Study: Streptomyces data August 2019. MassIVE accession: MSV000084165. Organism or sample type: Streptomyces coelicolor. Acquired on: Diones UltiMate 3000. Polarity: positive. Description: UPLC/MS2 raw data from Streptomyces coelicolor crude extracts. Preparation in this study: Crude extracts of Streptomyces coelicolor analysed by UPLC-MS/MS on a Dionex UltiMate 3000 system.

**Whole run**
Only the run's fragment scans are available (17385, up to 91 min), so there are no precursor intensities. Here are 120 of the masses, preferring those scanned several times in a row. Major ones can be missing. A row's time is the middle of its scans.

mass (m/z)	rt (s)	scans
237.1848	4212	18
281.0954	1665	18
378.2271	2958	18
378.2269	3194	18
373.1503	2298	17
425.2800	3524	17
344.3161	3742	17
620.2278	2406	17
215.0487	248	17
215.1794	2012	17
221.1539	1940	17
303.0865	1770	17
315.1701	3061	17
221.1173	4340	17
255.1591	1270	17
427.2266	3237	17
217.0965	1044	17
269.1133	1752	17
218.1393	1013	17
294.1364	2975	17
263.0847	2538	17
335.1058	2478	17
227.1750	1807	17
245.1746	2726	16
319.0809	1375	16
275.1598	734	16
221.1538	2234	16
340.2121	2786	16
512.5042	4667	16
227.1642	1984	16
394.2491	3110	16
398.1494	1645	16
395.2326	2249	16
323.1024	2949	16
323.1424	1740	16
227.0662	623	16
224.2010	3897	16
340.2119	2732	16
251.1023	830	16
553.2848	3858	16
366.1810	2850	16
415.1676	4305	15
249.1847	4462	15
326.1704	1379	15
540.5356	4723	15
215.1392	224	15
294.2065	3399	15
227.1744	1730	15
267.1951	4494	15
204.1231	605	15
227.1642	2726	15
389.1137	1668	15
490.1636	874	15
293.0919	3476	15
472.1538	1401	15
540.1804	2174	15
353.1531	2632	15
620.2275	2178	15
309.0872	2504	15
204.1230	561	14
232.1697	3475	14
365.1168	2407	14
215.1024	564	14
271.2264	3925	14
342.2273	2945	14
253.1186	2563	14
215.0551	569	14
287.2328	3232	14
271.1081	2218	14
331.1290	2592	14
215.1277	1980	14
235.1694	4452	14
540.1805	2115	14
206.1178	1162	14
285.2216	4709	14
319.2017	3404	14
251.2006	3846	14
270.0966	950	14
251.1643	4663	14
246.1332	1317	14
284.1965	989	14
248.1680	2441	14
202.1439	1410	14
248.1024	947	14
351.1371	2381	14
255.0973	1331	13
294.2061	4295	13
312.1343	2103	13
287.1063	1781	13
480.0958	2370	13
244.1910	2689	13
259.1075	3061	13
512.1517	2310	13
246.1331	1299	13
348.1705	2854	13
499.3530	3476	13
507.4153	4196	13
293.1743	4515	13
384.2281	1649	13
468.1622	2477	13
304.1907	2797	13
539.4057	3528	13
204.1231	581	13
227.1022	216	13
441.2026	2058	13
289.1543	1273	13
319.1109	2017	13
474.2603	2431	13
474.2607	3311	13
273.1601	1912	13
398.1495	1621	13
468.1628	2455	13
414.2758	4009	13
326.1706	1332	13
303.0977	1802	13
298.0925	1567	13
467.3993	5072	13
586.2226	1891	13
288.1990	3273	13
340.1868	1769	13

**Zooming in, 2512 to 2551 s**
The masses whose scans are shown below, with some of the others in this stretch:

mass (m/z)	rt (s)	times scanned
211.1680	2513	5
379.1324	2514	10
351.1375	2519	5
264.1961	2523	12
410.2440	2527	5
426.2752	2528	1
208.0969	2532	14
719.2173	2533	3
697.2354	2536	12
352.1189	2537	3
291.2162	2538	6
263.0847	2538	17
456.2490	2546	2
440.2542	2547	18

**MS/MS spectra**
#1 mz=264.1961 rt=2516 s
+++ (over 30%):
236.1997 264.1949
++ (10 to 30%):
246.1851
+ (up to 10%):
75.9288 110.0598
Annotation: The ion is C16H26NO2+.
Annotated peaks:
264.1949 = C16H26NO2+ (precursor)
246.1851 = C16H24NO+ (H2O lost)
236.1997 = C15H26NO+ (CO lost)
110.0598 = C6H8NO+ (C10H18O lost)

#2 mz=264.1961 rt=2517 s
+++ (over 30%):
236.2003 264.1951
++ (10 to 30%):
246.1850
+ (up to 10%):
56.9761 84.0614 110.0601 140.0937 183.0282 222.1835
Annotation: The ion is C16H26NO2+.
Annotated peaks:
264.1951 = C16H26NO2+ (precursor)
246.1850 = C16H24NO+ (H2O lost)
236.2003 = C15H26NO+ (CO lost)
222.1835 = C14H24NO+ (C2H2O lost)
110.0601 = C6H8NO+ (C10H18O lost)

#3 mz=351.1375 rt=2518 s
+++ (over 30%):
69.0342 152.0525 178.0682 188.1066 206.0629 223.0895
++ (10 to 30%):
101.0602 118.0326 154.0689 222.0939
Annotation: Ion C17H23N2O4S+, likely [M+H]+ of C17H22N2O4S; structure open. Class: Carboxylic acids and derivatives. A better scan would help confirm this.
Annotated peaks:
223.0895 = C11H15N2OS+ (C6H8O3 lost)
222.0939 = C12H16NOS+ (C5H7NO3 lost)
206.0629 = C11H12NOS+ (C6H11NO3 lost)
188.1066 = C12H14NO+ (C5H9NO3S lost)
178.0682 = C10H12NS+ (C7H11NO4 lost)
154.0689 = C8H12NS+ (C9H11NO4 lost)
152.0525 = C8H10NS+ (C9H13NO4 lost)
118.0326 = C4H8NOS+
101.0602 = C5H9O2+
69.0342 = C4H5O+

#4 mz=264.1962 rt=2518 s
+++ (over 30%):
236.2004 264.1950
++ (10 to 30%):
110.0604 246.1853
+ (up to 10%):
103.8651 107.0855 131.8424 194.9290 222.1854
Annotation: The ion is C16H26NO2+.
Annotated peaks:
264.1950 = C16H26NO2+ (precursor)
246.1853 = C16H24NO+ (H2O lost)
236.2004 = C15H26NO+ (CO lost)
222.1854 = C14H24NO+ (C2H2O lost)
110.0604 = C6H8NO+ (C10H18O lost)
107.0855 = C8H11+ (C8H15NO2 lost)

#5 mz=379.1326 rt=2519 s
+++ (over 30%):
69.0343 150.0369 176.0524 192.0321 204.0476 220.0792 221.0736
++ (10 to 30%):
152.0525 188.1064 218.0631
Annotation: Best ion formula, uncertain: C18H23N2O5S+.
Annotated peaks:
221.0736 = C11H13N2OS+ (C7H10O4 lost)
220.0792 = C12H14NOS+ (C6H9NO4 lost)
218.0631 = C12H12NOS+ (C6H11NO4 lost)
204.0476 = C11H10NOS+ (C7H13NO4 lost)
192.0321 = C6H10NO4S+ (C12H13NO lost)
188.1064 = C12H14NO+ (C6H9NO4S lost)
176.0524 = C10H10NS+
152.0525 = C8H10NS+
150.0369 = C8H8NS+
69.0343 = C4H5O+

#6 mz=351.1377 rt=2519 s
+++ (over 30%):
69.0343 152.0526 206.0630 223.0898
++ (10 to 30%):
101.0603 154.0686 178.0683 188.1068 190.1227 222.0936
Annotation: Ion C17H23N2O4S+, likely [M+H]+ of C17H22N2O4S; structure open. Class: Carboxylic acids and derivatives. A better scan would help confirm this.
Annotated peaks:
223.0898 = C11H15N2OS+ (C6H8O3 lost)
222.0936 = C12H16NOS+ (C5H7NO3 lost)
206.0630 = C11H12NOS+ (C6H11NO3 lost)
190.1227 = C12H16NO+ (C5H7NO3S lost)
188.1068 = C12H14NO+ (C5H9NO3S lost)
178.0683 = C10H12NS+ (C7H11NO4 lost)
154.0686 = C8H12NS+ (C9H11NO4 lost)
152.0526 = C8H10NS+ (C9H13NO4 lost)
101.0603 = C5H9O2+
69.0343 = C4H5O+

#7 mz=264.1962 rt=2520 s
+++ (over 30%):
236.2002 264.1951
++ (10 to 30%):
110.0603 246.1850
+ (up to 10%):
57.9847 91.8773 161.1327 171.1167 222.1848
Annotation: The ion is C16H26NO2+.
Annotated peaks:
264.1951 = C16H26NO2+ (precursor)
246.1850 = C16H24NO+ (H2O lost)
236.2002 = C15H26NO+ (CO lost)
222.1848 = C14H24NO+ (C2H2O lost)
171.1167 = C13H15+
161.1327 = C12H17+ (C4H9NO2 lost)
110.0603 = C6H8NO+ (C10H18O lost)

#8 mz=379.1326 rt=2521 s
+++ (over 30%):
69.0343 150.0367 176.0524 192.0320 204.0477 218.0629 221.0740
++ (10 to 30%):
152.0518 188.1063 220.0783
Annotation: Best ion formula, uncertain: C18H23N2O5S+.
Annotated peaks:
221.0740 = C11H13N2OS+ (C7H10O4 lost)
220.0783 = C12H14NOS+ (C6H9NO4 lost)
218.0629 = C12H12NOS+ (C6H11NO4 lost)
204.0477 = C11H10NOS+ (C7H13NO4 lost)
192.0320 = C6H10NO4S+ (C12H13NO lost)
188.1063 = C12H14NO+ (C6H9NO4S lost)
176.0524 = C10H10NS+
152.0518 = C8H10NS+
150.0367 = C8H8NS+
69.0343 = C4H5O+

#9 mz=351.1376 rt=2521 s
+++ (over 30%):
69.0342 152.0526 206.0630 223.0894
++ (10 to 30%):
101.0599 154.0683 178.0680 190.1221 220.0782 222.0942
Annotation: Ion C17H23N2O4S+, likely [M+H]+ of C17H22N2O4S; structure open. Class: Carboxylic acids and derivatives. A better scan would help confirm this.
Annotated peaks:
223.0894 = C11H15N2OS+ (C6H8O3 lost)
222.0942 = C12H16NOS+ (C5H7NO3 lost)
220.0782 = C12H14NOS+ (C5H9NO3 lost)
206.0630 = C11H12NOS+ (C6H11NO3 lost)
190.1221 = C12H16NO+ (C5H7NO3S lost)
178.0680 = C10H12NS+ (C7H11NO4 lost)
154.0683 = C8H12NS+ (C9H11NO4 lost)
152.0526 = C8H10NS+ (C9H13NO4 lost)
101.0599 = C5H9O2+
69.0342 = C4H5O+

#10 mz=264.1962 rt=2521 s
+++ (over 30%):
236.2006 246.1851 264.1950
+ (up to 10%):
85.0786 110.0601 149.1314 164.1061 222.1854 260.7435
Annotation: The ion is C16H26NO2+.
Annotated peaks:
264.1950 = C16H26NO2+ (precursor)
246.1851 = C16H24NO+ (H2O lost)
236.2006 = C15H26NO+ (CO lost)
222.1854 = C14H24NO+ (C2H2O lost)
164.1061 = C10H14NO+ (C6H12O lost)
149.1314 = C11H17+ (C5H9NO2 lost)
110.0601 = C6H8NO+ (C10H18O lost)

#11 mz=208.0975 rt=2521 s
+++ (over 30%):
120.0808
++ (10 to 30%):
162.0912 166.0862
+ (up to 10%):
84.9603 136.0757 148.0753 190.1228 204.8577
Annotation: [M+H]+ of C11H13NO3; best candidate, uncertain: N-acetylphenylalanine, CC(=O)NC(Cc1ccccc1)C(=O)O. Class: Carboxylic acids and derivatives.
Possible structures for C11H13NO3 [M+H]+ (probability):
N-acetylphenylalanine, CC(=O)NC(Cc1ccccc1)C(=O)O (61%)
other (39%)
Annotated peaks:
166.0862 = C9H12NO2+ (C2H2O lost)
162.0912 = C10H12NO+ (CH2O2 lost)
148.0753 = C9H10NO+ (C2H4O2 lost)
120.0808 = C8H10N+ (C3H4O3 lost)

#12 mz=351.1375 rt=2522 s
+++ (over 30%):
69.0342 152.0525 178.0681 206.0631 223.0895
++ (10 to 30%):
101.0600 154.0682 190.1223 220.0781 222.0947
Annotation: Ion C17H23N2O4S+, likely [M+H]+ of C17H22N2O4S; structure open. Class: Carboxylic acids and derivatives. A better scan would help confirm this.
Annotated peaks:
223.0895 = C11H15N2OS+ (C6H8O3 lost)
222.0947 = C12H16NOS+ (C5H7NO3 lost)
220.0781 = C12H14NOS+ (C5H9NO3 lost)
206.0631 = C11H12NOS+ (C6H11NO3 lost)
190.1223 = C12H16NO+ (C5H7NO3S lost)
178.0681 = C10H12NS+ (C7H11NO4 lost)
154.0682 = C8H12NS+ (C9H11NO4 lost)
152.0525 = C8H10NS+ (C9H13NO4 lost)
101.0600 = C5H9O2+
69.0342 = C4H5O+

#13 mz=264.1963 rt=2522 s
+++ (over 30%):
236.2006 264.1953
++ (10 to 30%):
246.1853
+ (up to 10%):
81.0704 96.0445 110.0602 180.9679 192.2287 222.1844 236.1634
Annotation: The ion is C16H26NO2+.
Annotated peaks:
264.1953 = C16H26NO2+ (precursor)
246.1853 = C16H24NO+ (H2O lost)
236.2006 = C15H26NO+ (CO lost)
236.1634 = C14H22NO2+ (C2H4 lost)
222.1844 = C14H24NO+ (C2H2O lost)
110.0602 = C6H8NO+ (C10H18O lost)
96.0445 = C5H6NO+ (C11H20O lost)
81.0704 = C6H9+ (C10H17NO2 lost)

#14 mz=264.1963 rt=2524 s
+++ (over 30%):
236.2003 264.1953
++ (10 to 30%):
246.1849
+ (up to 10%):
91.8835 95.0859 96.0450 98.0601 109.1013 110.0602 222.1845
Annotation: The ion is C16H26NO2+.
Annotated peaks:
264.1953 = C16H26NO2+ (precursor)
246.1849 = C16H24NO+ (H2O lost)
236.2003 = C15H26NO+ (CO lost)
222.1845 = C14H24NO+ (C2H2O lost)
110.0602 = C6H8NO+ (C10H18O lost)
109.1013 = C8H13+ (C8H13NO2 lost)
98.0601 = C5H8NO+ (C11H18O lost)
96.0450 = C5H6NO+ (C11H20O lost)
95.0859 = C7H11+ (C9H15NO2 lost)

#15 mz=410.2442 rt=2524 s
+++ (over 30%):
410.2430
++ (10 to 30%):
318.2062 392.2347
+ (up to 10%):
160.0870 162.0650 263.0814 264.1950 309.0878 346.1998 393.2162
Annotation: Losses from the precursor: NH3 to 393.2162, H2O to 392.2347.

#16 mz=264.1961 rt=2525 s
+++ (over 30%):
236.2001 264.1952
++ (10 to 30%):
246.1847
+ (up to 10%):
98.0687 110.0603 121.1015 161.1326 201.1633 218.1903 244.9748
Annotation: Best ion formula, uncertain: C16H26NO2+.
Annotated peaks:
264.1952 = C16H26NO2+ (precursor)
246.1847 = C16H24NO+ (H2O lost)
236.2001 = C15H26NO+ (CO lost)
218.1903 = C15H24N+ (CH2O2 lost)
201.1633 = C15H21+ (CH5NO2 lost)
161.1326 = C12H17+ (C4H9NO2 lost)
121.1015 = C9H13+ (C7H13NO2 lost)
110.0603 = C6H8NO+ (C10H18O lost)

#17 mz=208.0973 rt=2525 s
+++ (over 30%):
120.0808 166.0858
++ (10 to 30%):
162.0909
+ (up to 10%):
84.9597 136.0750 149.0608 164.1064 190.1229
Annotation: C11H13NO3, seen as [M+H]+. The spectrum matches N-acetylphenylalanine, CC(=O)NC(Cc1ccccc1)C(=O)O (MSI level 2). Class: Organic acids and derivatives / Carboxylic acids and derivatives.
Annotated peaks:
166.0858 = C9H12NO2+ (C2H2O lost)
162.0909 = C10H12NO+ (CH2O2 lost)
149.0608 = C9H9O2+ (C2H5NO lost)
120.0808 = C8H10N+ phenylalanine immonium

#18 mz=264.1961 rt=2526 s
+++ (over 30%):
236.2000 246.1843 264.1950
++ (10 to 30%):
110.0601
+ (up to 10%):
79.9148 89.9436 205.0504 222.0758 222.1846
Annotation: The ion is C16H26NO2+.
Annotated peaks:
264.1950 = C16H26NO2+ (precursor)
246.1843 = C16H24NO+ (H2O lost)
236.2000 = C15H26NO+ (CO lost)
222.1846 = C14H24NO+ (C2H2O lost)
110.0601 = C6H8NO+ (C10H18O lost)

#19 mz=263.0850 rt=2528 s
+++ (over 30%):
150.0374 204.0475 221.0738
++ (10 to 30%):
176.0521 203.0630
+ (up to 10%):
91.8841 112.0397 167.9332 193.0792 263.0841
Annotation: Best ion formula, uncertain: C13H15N2O2S+.
Annotated peaks:
263.0841 = C13H15N2O2S+ (precursor)
221.0738 = C11H13N2OS+ (C2H2O lost)
204.0475 = C11H10NOS+ (C2H5NO lost)
203.0630 = C11H11N2S+ (C2H4O2 lost)
193.0792 = C10H13N2S+ (C3H2O2 lost)
176.0521 = C10H10NS+ (C3H5NO2 lost)
150.0374 = C8H8NS+ (C5H7NO2 lost)
112.0397 = C5H6NO2+ (C8H9NS lost)

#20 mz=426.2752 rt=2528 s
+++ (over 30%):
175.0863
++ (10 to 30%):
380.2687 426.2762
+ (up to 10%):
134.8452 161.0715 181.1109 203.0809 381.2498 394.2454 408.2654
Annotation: The ion is C25H36N3O3+.
Annotated peaks:
426.2762 = C25H36N3O3+ (precursor)
408.2654 = C25H34N3O2+ (H2O lost)
394.2454 = C24H32N3O2+ (CH4O lost)
381.2498 = C24H33N2O2+ (CH3NO lost)
380.2687 = C24H34N3O+ (CH2O2 lost)
203.0809 = C11H11N2O2+
175.0863 = C10H11N2O+
161.0715 = C9H9N2O+

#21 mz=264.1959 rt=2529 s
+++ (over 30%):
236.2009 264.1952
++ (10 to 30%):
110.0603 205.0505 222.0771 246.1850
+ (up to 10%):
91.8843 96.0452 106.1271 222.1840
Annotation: The ion is C16H26NO2+.
Annotated peaks:
264.1952 = C16H26NO2+ (precursor)
246.1850 = C16H24NO+ (H2O lost)
236.2009 = C15H26NO+ (CO lost)
222.1840 = C14H24NO+ (C2H2O lost)
110.0603 = C6H8NO+ (C10H18O lost)
96.0452 = C5H6NO+ (C11H20O lost)

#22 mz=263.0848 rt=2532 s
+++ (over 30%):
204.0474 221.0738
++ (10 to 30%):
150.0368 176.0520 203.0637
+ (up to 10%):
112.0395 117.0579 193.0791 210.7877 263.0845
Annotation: Best ion formula, uncertain: C13H15N2O2S+.
Annotated peaks:
263.0845 = C13H15N2O2S+ (precursor)
221.0738 = C11H13N2OS+ (C2H2O lost)
204.0474 = C11H10NOS+ (C2H5NO lost)
203.0637 = C11H11N2S+ (C2H4O2 lost)
193.0791 = C10H13N2S+ (C3H2O2 lost)
176.0520 = C10H10NS+ (C3H5NO2 lost)
150.0368 = C8H8NS+ (C5H7NO2 lost)
112.0395 = C5H6NO2+ (C8H9NS lost)

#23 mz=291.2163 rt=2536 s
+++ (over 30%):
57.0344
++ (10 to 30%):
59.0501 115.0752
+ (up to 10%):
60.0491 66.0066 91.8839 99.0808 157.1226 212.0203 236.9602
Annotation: Ion C15H31O5+, likely [M+H]+ of C15H30O5; structure open. Class: Organooxygen compounds.
Possible structures (probability):
C=CCOCC(C)OCC(C)OCC(C)OCC(C)O as [M+H]+ (34%)
2-[2-[2-(2-prop-2-enoxypropoxy)propoxy]propoxy]propan-1-ol, C=CCOC(C)COC(C)COC(C)COC(C)CO as [M+H]+ (12%)
PPG (5), CC(O)COC(C)COC(C)COC(C)COC(C)CO as [M+H-H2O]+ (7%)
other (47%)
Annotated peaks:
157.1226 = C9H17O2+ (C6H14O3 lost)
115.0752 = C6H11O2+ (C9H20O3 lost)
99.0808 = C6H11O+ (C9H20O4 lost)
59.0501 = C3H7O+
57.0344 = C3H5O+

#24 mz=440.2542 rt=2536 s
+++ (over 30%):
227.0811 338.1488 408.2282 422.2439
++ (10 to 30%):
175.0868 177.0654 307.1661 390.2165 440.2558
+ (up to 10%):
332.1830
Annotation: The ion is C25H34N3O4+.
Annotated peaks:
440.2558 = C25H34N3O4+ (precursor)
422.2439 = C25H32N3O3+ (H2O lost)
408.2282 = C24H30N3O3+ (CH4O lost)
390.2165 = C24H28N3O2+
338.1488 = C19H20N3O3+ (C6H14O lost)
332.1830 = C19H26NO4+ (C6H8N2 lost)
227.0811 = C13H11N2O2+
177.0654 = C9H9N2O2+
175.0868 = C10H11N2O+

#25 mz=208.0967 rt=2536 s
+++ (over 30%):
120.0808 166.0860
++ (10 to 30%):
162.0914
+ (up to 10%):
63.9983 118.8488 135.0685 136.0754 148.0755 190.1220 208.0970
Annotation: [M+H]+ of C11H13NO3; best candidate, uncertain: N-acetylphenylalanine, CC(=O)NC(Cc1ccccc1)C(=O)O. Class: Carboxylic acids and derivatives.
Possible structures for C11H13NO3 [M+H]+ (probability):
N-acetylphenylalanine, CC(=O)NC(Cc1ccccc1)C(=O)O (61%)
other (39%)
Annotated peaks:
208.0970 = C11H14NO3+ (precursor)
166.0860 = C9H12NO2+ (C2H2O lost)
162.0914 = C10H12NO+ (CH2O2 lost)
120.0808 = C8H10N+ (C3H4O3 lost)

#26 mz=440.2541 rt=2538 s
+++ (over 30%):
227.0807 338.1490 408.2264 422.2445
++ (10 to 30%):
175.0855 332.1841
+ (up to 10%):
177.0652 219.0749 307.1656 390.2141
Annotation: The ion is C25H34N3O4+.
Annotated peaks:
422.2445 = C25H32N3O3+ (H2O lost)
408.2264 = C24H30N3O3+ (CH4O lost)
390.2141 = C24H28N3O2+
338.1490 = C19H20N3O3+ (C6H14O lost)
332.1841 = C19H26NO4+ (C6H8N2 lost)
307.1656 = C16H23N2O4+ (C9H11N lost)
227.0807 = C13H11N2O2+
219.0749 = C11H11N2O3+
177.0652 = C9H9N2O2+
175.0855 = C10H11N2O+

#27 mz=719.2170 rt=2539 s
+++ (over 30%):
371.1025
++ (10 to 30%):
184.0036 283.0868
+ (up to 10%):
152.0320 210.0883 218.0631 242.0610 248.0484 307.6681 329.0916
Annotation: Best ion formula, uncertain: C34H40N4NaO8S2+.

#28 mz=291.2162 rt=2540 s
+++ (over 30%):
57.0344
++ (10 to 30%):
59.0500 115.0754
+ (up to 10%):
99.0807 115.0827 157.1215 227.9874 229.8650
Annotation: Ion C15H31O5+, likely [M+H]+ of C15H30O5; structure open. Class: Organooxygen compounds.
Possible structures (probability):
C=CCOCC(C)OCC(C)OCC(C)OCC(C)O as [M+H]+ (34%)
2-[2-[2-(2-prop-2-enoxypropoxy)propoxy]propoxy]propan-1-ol, C=CCOC(C)COC(C)COC(C)COC(C)CO as [M+H]+ (12%)
PPG (5), CC(O)COC(C)COC(C)COC(C)COC(C)CO as [M+H-H2O]+ (7%)
other (47%)
Annotated peaks:
157.1215 = C9H17O2+ (C6H14O3 lost)
115.0754 = C6H11O2+ (C9H20O3 lost)
99.0807 = C6H11O+ (C9H20O4 lost)
59.0500 = C3H7O+
57.0344 = C3H5O+

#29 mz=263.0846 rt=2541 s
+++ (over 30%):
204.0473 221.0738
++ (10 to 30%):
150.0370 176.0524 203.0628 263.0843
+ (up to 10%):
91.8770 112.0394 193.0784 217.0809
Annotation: Best ion formula, uncertain: C13H15N2O2S+.
Annotated peaks:
263.0843 = C13H15N2O2S+ (precursor)
221.0738 = C11H13N2OS+ (C2H2O lost)
204.0473 = C11H10NOS+ (C2H5NO lost)
203.0628 = C11H11N2S+ (C2H4O2 lost)
193.0784 = C10H13N2S+ (C3H2O2 lost)
176.0524 = C10H10NS+ (C3H5NO2 lost)
150.0370 = C8H8NS+ (C5H7NO2 lost)
112.0394 = C5H6NO2+ (C8H9NS lost)

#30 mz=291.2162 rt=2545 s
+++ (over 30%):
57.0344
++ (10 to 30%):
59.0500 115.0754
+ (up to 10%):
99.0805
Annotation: Ion C15H31O5+, likely [M+H]+ of C15H30O5; structure open. Class: Organooxygen compounds.
Possible structures (probability):
C=CCOCC(C)OCC(C)OCC(C)OCC(C)O as [M+H]+ (34%)
2-[2-[2-(2-prop-2-enoxypropoxy)propoxy]propoxy]propan-1-ol, C=CCOC(C)COC(C)COC(C)COC(C)CO as [M+H]+ (12%)
PPG (5), CC(O)COC(C)COC(C)COC(C)COC(C)CO as [M+H-H2O]+ (7%)
other (47%)
Annotated peaks:
115.0754 = C6H11O2+ (C9H20O3 lost)
99.0805 = C6H11O+ (C9H20O4 lost)
59.0500 = C3H7O+
57.0344 = C3H5O+

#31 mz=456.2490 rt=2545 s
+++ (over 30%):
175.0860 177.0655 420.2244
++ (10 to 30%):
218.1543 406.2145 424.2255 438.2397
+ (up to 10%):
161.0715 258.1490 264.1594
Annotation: The ion is C25H34N3O5+.
Annotated peaks:
438.2397 = C25H32N3O4+ (H2O lost)
424.2255 = C24H30N3O4+ (CH4O lost)
420.2244 = C25H30N3O3+ (2 H2O lost)
406.2145 = C24H28N3O3+
264.1594 = C15H22NO3+ (C10H12N2O2 lost)
258.1490 = C16H20NO2+ (C9H14N2O3 lost)
218.1543 = C14H20NO+
177.0655 = C9H9N2O2+
175.0860 = C10H11N2O+
161.0715 = C9H9N2O+

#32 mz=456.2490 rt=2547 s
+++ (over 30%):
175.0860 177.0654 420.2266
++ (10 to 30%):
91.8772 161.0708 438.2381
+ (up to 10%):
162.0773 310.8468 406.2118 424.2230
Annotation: The ion is C25H34N3O5+.
Annotated peaks:
438.2381 = C25H32N3O4+ (H2O lost)
424.2230 = C24H30N3O4+ (CH4O lost)
420.2266 = C25H30N3O3+ (2 H2O lost)
406.2118 = C24H28N3O3+
177.0654 = C9H9N2O2+
175.0860 = C10H11N2O+
162.0773 = C6H12NO4+
161.0708 = C9H9N2O+

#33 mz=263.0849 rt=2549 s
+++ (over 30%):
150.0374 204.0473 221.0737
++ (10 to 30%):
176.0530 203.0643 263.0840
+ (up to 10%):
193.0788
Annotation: Best ion formula, uncertain: C13H15N2O2S+.
Annotated peaks:
263.0840 = C13H15N2O2S+ (precursor)
221.0737 = C11H13N2OS+ (C2H2O lost)
204.0473 = C11H10NOS+ (C2H5NO lost)
203.0643 = C11H11N2S+ (C2H4O2 lost)
193.0788 = C10H13N2S+ (C3H2O2 lost)
176.0530 = C10H10NS+ (C3H5NO2 lost)
150.0374 = C8H8NS+ (C5H7NO2 lost)

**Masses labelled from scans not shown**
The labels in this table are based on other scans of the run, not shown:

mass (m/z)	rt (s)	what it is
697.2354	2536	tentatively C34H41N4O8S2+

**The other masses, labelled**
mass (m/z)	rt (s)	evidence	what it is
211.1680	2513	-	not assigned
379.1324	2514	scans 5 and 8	tentatively C18H23N2O5S+
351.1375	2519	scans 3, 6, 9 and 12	probably C17H22N2O4S [M+H]+
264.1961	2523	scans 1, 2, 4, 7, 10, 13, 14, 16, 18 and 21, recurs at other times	C16H26NO2+ (perhaps background, or a peak's tail)
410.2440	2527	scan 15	not assigned
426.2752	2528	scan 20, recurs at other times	C25H36N3O3+ (perhaps background, or a peak's tail)
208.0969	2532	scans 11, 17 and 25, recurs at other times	putatively N-acetylphenylalanine, C11H13NO3 [M+H]+ (perhaps background, or a peak's tail)
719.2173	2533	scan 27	tentatively C34H40N4NaO8S2+
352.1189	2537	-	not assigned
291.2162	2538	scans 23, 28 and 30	probably C15H30O5 [M+H]+
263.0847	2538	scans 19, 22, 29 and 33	tentatively C13H15N2O2S+
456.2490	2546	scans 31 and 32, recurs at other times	C25H34N3O5+ (perhaps background, or a peak's tail)
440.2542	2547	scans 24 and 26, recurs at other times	C25H34N3O4+ (perhaps background, or a peak's tail)